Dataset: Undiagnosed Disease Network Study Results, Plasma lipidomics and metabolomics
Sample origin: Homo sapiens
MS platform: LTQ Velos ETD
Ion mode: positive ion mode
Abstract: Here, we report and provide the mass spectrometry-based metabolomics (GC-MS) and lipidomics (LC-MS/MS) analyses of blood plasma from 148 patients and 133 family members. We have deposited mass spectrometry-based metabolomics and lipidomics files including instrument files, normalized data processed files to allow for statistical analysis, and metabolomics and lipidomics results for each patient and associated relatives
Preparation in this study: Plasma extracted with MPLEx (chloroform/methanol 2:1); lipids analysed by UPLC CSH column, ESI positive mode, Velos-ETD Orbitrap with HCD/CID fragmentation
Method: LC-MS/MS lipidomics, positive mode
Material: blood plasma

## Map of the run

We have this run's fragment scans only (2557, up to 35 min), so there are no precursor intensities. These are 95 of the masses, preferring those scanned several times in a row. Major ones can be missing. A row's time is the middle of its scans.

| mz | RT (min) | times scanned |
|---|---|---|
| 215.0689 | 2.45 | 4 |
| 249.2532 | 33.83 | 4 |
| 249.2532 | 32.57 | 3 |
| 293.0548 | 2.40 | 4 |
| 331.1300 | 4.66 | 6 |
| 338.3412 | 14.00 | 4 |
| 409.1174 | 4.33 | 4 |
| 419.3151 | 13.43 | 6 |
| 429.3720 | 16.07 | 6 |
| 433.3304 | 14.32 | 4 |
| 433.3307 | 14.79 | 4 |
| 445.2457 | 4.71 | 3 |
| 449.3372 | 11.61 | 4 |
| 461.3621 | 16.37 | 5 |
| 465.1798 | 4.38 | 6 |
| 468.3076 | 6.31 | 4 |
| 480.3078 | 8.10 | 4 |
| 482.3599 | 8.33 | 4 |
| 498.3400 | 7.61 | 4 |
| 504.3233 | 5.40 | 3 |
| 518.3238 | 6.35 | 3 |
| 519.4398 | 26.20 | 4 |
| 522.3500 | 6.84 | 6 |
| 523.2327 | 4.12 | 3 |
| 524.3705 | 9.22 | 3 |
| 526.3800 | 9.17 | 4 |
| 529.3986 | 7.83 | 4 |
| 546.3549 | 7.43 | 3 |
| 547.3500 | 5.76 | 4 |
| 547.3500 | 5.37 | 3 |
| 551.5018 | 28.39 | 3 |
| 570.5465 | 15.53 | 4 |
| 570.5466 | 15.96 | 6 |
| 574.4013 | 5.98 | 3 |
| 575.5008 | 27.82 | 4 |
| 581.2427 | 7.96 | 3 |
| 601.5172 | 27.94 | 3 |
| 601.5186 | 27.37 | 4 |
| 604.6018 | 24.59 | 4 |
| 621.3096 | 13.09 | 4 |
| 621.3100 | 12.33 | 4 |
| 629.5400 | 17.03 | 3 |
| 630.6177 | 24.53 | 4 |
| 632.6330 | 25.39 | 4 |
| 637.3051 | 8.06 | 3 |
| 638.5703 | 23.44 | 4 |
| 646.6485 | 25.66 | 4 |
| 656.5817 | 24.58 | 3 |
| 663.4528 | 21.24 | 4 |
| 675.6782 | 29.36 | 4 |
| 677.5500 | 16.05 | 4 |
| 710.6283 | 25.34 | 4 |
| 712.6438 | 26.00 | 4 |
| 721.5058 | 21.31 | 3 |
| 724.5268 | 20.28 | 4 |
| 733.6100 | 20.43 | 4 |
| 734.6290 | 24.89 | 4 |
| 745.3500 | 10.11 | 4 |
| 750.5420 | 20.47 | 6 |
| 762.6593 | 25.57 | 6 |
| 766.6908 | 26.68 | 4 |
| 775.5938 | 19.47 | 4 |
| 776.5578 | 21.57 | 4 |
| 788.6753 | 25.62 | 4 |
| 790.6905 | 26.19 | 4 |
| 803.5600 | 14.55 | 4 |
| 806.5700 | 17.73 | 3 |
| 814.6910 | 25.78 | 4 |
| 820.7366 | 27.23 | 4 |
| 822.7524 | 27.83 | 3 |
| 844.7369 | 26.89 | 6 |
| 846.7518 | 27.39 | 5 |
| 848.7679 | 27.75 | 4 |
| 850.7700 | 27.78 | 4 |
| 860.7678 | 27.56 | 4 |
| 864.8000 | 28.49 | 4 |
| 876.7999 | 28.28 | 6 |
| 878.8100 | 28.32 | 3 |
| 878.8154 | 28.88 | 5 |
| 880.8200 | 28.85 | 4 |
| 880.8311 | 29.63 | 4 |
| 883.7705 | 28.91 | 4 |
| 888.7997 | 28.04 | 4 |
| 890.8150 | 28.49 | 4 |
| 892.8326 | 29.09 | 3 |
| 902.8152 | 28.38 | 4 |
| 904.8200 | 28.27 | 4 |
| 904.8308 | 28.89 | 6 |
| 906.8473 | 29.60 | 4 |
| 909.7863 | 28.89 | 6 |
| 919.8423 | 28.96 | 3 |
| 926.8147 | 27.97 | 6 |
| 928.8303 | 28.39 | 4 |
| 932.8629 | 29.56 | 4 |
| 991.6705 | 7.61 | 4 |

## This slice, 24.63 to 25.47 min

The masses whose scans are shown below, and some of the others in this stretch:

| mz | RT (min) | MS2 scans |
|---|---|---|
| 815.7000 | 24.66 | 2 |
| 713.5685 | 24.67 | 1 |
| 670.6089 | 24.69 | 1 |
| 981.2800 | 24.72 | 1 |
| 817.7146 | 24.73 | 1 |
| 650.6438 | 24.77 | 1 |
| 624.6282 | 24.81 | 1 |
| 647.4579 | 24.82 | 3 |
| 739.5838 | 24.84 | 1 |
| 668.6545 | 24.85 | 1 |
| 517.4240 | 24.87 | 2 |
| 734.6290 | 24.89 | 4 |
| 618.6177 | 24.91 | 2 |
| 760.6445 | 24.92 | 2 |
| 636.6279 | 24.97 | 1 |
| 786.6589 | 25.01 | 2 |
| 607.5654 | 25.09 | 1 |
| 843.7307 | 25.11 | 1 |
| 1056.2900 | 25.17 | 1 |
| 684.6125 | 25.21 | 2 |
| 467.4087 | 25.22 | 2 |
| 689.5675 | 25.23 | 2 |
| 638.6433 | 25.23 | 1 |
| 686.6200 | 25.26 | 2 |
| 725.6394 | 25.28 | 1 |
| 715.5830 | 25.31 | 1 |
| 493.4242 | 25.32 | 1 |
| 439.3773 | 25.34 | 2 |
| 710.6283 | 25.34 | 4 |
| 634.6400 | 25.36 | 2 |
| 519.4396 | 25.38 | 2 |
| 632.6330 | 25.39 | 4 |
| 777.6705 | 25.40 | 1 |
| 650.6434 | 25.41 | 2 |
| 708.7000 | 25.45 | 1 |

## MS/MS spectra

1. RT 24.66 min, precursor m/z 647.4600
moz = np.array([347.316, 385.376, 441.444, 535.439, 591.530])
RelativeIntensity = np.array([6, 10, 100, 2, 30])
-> [M+H]+ of C42H63O3P; best candidate, uncertain: Irgafos 168, CC(C)(C)c1ccc(OP(Oc2ccc(C(C)(C)C)cc2C(C)(C)C)Oc2ccc(C(C)(C)C)cc2C(C)(C)C)c(C(C)(C)C)c1. This scan alone may not settle the call.
Candidates for C42H63O3P [M+H]+, with the chance of each:
Irgafos 168, CC(C)(C)c1ccc(OP(Oc2ccc(C(C)(C)C)cc2C(C)(C)C)Oc2ccc(C(C)(C)C)cc2C(C)(C)C)c(C(C)(C)C)c1, p=55%
tris(2,4-dibutylphenyl) phosphite, CCCCc1ccc(OP(Oc2ccc(CCCC)cc2CCCC)Oc2ccc(CCCC)cc2CCCC)c(CCCC)c1, p=4%
tris(2,5-dibutylphenyl) phosphite, CCCCc1ccc(CCCC)c(OP(Oc2cc(CCCC)ccc2CCCC)Oc2cc(CCCC)ccc2CCCC)c1, p=4%
something else, p=37%
Peak formulas, by exact mass:
441.444 C32H57+

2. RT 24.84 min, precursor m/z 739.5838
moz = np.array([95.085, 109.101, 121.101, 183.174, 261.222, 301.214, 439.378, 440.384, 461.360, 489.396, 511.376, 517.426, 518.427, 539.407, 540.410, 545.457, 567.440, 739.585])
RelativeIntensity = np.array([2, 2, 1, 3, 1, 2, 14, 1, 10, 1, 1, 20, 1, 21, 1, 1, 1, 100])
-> C45H80NaO6+; most likely C45H80O6 as [M+Na]+. No structure assigned. Likely class: Glycerolipids.
Peak formulas, by exact mass:
95.085 C7H11+
109.101 C8H13+
183.174 C12H23O+
301.214 C18H30NaO2+
439.378 C27H51O4+
461.360 C27H50NaO4+
511.376 C31H52NaO4+
517.426 C33H57O4+
539.407 C33H56NaO4+
545.457 C35H61O4+ (C10H19NaO2 lost)
567.440 C35H60NaO4+ (C10H20O2 lost)
739.585 C45H80NaO6+ (precursor)

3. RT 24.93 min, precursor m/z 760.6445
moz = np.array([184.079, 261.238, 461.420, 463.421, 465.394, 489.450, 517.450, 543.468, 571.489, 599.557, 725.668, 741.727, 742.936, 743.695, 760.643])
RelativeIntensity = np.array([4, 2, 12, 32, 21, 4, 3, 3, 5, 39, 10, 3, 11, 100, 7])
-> Ion formula C47H86NO6+; adduct and structure open. This scan alone may not settle the call. Some main peaks are unassigned, so the spectrum may be mixed.

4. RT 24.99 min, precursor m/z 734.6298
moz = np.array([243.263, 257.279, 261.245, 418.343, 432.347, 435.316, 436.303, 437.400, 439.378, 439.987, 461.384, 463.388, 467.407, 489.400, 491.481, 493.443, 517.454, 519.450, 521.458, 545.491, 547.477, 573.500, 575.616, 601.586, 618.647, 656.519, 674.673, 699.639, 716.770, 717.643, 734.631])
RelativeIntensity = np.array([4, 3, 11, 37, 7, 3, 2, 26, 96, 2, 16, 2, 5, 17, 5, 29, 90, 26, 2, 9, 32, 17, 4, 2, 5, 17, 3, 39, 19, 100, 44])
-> Appears at about the same time as scan 2, and together they fit one molecule, C45H80O6, as [M+Na]+ there and [M+NH4]+ here. The ion is then C45H84NO6+.

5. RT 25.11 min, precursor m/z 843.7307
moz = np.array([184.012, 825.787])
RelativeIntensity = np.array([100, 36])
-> Ion formula probably C49H100N2O6P+.

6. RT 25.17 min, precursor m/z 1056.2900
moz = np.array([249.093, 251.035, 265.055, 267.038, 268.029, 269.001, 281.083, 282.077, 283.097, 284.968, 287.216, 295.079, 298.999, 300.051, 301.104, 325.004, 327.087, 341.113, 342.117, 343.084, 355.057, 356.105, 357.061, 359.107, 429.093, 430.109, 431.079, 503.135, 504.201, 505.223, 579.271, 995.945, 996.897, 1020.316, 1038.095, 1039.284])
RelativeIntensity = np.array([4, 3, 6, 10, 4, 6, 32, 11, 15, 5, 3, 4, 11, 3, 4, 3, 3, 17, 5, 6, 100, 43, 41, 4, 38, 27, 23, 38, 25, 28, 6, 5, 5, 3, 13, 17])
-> Reads as siloxane background ion. This scan alone may not settle the call.

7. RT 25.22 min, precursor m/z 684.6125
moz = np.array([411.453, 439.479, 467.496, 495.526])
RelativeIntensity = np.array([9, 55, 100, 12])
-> Ion formula C41H82NO6+; adduct and structure open. This scan alone may not settle the call. Some main peaks are unassigned, so the spectrum may be mixed.

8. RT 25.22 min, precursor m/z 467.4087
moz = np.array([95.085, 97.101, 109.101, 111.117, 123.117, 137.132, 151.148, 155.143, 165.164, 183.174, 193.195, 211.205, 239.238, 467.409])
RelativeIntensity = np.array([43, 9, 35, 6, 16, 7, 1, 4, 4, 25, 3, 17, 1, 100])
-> Ion formula probably C29H55O4+. Likely class: Glycerolipids.
Peak formulas, by exact mass:
95.085 C7H11+
97.101 C7H13+
109.101 C8H13+
111.117 C8H15+
123.117 C9H15+
137.132 C10H17+
155.143 C10H19O+
165.164 C12H21+
183.174 C12H23O+
193.195 C14H25+
211.205 C14H27O+
467.409 C29H55O4+ (precursor)

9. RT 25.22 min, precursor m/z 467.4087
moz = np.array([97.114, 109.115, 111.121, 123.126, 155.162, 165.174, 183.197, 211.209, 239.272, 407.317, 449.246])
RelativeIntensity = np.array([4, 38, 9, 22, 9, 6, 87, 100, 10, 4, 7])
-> Ion formula probably C29H55O4+. Possibly formed in the source.

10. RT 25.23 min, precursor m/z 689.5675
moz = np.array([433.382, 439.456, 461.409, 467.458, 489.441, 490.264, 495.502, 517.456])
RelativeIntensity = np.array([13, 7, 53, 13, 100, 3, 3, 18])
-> Ion formula C41H78NaO6+; adduct and structure open. This scan alone may not settle the call.

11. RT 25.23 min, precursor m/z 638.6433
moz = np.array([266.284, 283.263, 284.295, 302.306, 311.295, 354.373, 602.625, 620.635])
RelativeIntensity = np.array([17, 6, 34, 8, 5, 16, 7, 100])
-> Likely the lipid Cer 41:0;O2 (C41H83NO3, [M+H]+).
Peak formulas, by exact mass:
266.284 C18H36N+
283.263 C18H35O2+
284.295 C18H38NO+
302.306 C18H40NO2+
311.295 C20H39O2+
354.373 C23H48NO+
602.625 C41H80NO+ (2 H2O lost)
620.635 C41H82NO2+ (H2O lost)

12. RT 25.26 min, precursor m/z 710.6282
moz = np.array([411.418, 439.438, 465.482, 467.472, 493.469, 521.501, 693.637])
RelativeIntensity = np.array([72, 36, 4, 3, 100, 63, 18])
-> Ion formula C43H84NO6+; adduct and structure open. This scan alone may not settle the call.

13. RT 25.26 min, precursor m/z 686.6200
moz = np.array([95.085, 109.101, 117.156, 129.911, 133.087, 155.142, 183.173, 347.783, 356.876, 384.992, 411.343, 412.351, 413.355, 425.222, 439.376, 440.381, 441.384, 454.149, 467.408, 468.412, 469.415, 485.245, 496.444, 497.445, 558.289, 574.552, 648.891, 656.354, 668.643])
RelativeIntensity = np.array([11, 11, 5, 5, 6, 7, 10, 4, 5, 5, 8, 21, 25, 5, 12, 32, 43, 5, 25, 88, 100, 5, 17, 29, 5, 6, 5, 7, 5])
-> Ion formula probably C41H82NO6+. The selected precursor is its M+2 isotope peak.

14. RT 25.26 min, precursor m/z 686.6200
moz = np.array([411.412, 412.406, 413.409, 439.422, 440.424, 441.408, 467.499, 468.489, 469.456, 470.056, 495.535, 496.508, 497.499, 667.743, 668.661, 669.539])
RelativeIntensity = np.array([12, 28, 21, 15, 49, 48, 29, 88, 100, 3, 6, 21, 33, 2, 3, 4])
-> Ion formula probably C41H82NO6+. The selected precursor is its M+2 isotope peak.

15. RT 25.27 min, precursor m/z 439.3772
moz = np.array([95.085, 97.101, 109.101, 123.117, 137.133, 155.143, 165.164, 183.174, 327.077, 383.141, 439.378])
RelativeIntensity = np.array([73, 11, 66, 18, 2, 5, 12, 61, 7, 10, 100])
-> Ion formula probably C27H51O4+. Likely class: Glycerolipids. Possibly formed in the source.
Peak formulas, by exact mass:
95.085 C7H11+
97.101 C7H13+
109.101 C8H13+
123.117 C9H15+
155.143 C10H19O+
165.164 C12H21+
183.174 C12H23O+
439.378 C27H51O4+ (precursor)

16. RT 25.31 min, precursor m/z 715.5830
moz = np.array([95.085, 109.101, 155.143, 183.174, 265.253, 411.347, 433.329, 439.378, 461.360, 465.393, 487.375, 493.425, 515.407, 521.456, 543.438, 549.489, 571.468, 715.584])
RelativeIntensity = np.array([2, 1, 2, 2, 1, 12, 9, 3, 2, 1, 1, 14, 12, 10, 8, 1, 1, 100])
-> C43H80NaO6+; most likely C43H80O6 as [M+Na]+. No structure assigned. Likely class: Glycerolipids.
Peak formulas, by exact mass:
95.085 C7H11+
109.101 C8H13+
155.143 C10H19O+
183.174 C12H23O+
265.253 C18H33O+
411.347 C25H47O4+
433.329 C25H46NaO4+
439.378 C27H51O4+
461.360 C27H50NaO4+
465.393 C29H53O4+
487.375 C29H52NaO4+
493.425 C31H57O4+
515.407 C31H56NaO4+
521.456 C33H61O4+ (C10H19NaO2 lost)
543.438 C33H60NaO4+ (C10H20O2 lost)
549.489 C35H65O4+ (C8H15NaO2 lost)
571.468 C35H64NaO4+ (C8H16O2 lost)
715.584 C43H80NaO6+ (precursor)

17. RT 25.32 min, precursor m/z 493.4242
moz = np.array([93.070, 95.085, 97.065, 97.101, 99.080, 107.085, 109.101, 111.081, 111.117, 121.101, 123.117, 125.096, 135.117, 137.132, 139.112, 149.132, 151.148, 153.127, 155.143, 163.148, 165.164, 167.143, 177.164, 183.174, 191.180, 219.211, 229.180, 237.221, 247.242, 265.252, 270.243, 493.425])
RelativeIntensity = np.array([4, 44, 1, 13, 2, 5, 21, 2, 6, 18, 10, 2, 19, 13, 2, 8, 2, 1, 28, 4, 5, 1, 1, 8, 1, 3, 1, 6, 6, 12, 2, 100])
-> Ion formula C31H57O4+; adduct and structure open. Likely class: Glycerolipids.
Peak formulas, by exact mass:
93.070 C7H9+
95.085 C7H11+
97.101 C7H13+
107.085 C8H11+
109.101 C8H13+
111.117 C8H15+
121.101 C9H13+
123.117 C9H15+
135.117 C10H15+
137.132 C10H17+
139.112 C9H15O+
149.132 C11H17+
151.148 C11H19+
155.143 C10H19O+
163.148 C12H19+
165.164 C12H21+
183.174 C12H23O+
219.211 C16H27+
237.221 C16H29O+
247.242 C18H31+
265.252 C18H33O+
493.425 C31H57O4+ (precursor)

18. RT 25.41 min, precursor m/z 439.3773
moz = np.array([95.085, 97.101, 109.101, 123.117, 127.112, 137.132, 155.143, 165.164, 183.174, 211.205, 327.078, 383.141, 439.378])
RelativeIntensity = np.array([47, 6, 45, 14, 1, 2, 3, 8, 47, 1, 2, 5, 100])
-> Ion formula probably C27H51O4+. Likely class: Glycerolipids.
Peak formulas, by exact mass:
95.085 C7H11+
97.101 C7H13+
109.101 C8H13+
123.117 C9H15+
155.143 C10H19O+
165.164 C12H21+
183.174 C12H23O+
439.378 C27H51O4+ (precursor)

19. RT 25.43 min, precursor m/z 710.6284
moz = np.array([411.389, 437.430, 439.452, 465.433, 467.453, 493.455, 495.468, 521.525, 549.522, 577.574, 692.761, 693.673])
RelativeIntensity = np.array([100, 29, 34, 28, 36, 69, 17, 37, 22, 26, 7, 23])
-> Elutes with scan 16, and together they fit one molecule, C43H80O6, as [M+Na]+ there and [M+NH4]+ here. The ion is then C43H84NO6+.

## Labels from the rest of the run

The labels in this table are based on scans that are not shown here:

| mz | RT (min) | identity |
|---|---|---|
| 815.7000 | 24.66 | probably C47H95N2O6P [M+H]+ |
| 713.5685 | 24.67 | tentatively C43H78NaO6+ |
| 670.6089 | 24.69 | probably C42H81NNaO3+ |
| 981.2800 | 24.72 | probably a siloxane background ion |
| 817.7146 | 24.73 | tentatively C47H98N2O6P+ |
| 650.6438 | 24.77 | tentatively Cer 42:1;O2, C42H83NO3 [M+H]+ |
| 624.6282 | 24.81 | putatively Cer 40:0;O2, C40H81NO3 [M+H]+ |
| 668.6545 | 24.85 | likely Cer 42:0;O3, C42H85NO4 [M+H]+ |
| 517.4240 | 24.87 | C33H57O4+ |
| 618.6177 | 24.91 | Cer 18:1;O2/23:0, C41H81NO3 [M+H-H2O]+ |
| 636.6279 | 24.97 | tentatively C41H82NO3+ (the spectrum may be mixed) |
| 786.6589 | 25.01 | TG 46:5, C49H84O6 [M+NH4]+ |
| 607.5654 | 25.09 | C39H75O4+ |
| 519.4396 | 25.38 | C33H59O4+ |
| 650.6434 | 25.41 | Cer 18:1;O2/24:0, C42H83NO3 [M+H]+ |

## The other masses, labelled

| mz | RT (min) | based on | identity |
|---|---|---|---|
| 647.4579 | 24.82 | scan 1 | tentatively Irgafos 168, C42H63O3P [M+H]+, usually a lab contaminant |
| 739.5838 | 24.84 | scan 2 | probably C45H80O6 [M+Na]+ |
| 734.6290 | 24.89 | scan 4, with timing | probably [M+NH4]+ of the molecule that gives 739.5838 (C45H80O6) |
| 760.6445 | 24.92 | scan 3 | probably C47H86NO6+ (the spectrum may be mixed) |
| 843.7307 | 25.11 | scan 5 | tentatively C49H100N2O6P+ |
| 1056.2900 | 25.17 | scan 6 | probably a siloxane background ion |
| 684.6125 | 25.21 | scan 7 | probably C41H82NO6+ (the spectrum may be mixed) |
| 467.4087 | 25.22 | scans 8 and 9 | tentatively C29H55O4+ |
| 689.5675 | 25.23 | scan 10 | probably C41H78NaO6+ |
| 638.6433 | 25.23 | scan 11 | likely Cer 41:0;O2, C41H83NO3 [M+H]+ |
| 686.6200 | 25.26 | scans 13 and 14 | perhaps an isotope peak of C41H82NO6+ |
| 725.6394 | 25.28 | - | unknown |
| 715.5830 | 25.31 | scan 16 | probably C43H80O6 [M+Na]+ |
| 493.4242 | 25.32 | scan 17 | C31H57O4+ |
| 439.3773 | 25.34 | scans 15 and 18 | tentatively C27H51O4+ |
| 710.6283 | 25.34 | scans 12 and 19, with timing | probably [M+NH4]+ of the molecule that gives 715.5830 (C43H80O6) |
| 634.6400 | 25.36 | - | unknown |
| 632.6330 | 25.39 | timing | probably [M+H-H2O]+ of the molecule that gives 650.6434 (Cer 18:1;O2/24:0) |
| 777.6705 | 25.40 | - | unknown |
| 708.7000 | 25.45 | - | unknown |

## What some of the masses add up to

- At 24.84 min, 2 masses probably come from one molecule, C45H80O6: 739.5838 [M+Na]+ and 734.6290 [M+NH4]+.
- At 25.31 min, 2 masses probably come from one molecule, C43H80O6: 715.5830 [M+Na]+ and 710.6283 [M+NH4]+.
- At 25.41 min, 2 masses probably come from one molecule, Cer 18:1;O2/24:0 (C42H83NO3): 650.6434 [M+H]+ and 632.6330 [M+H-H2O]+.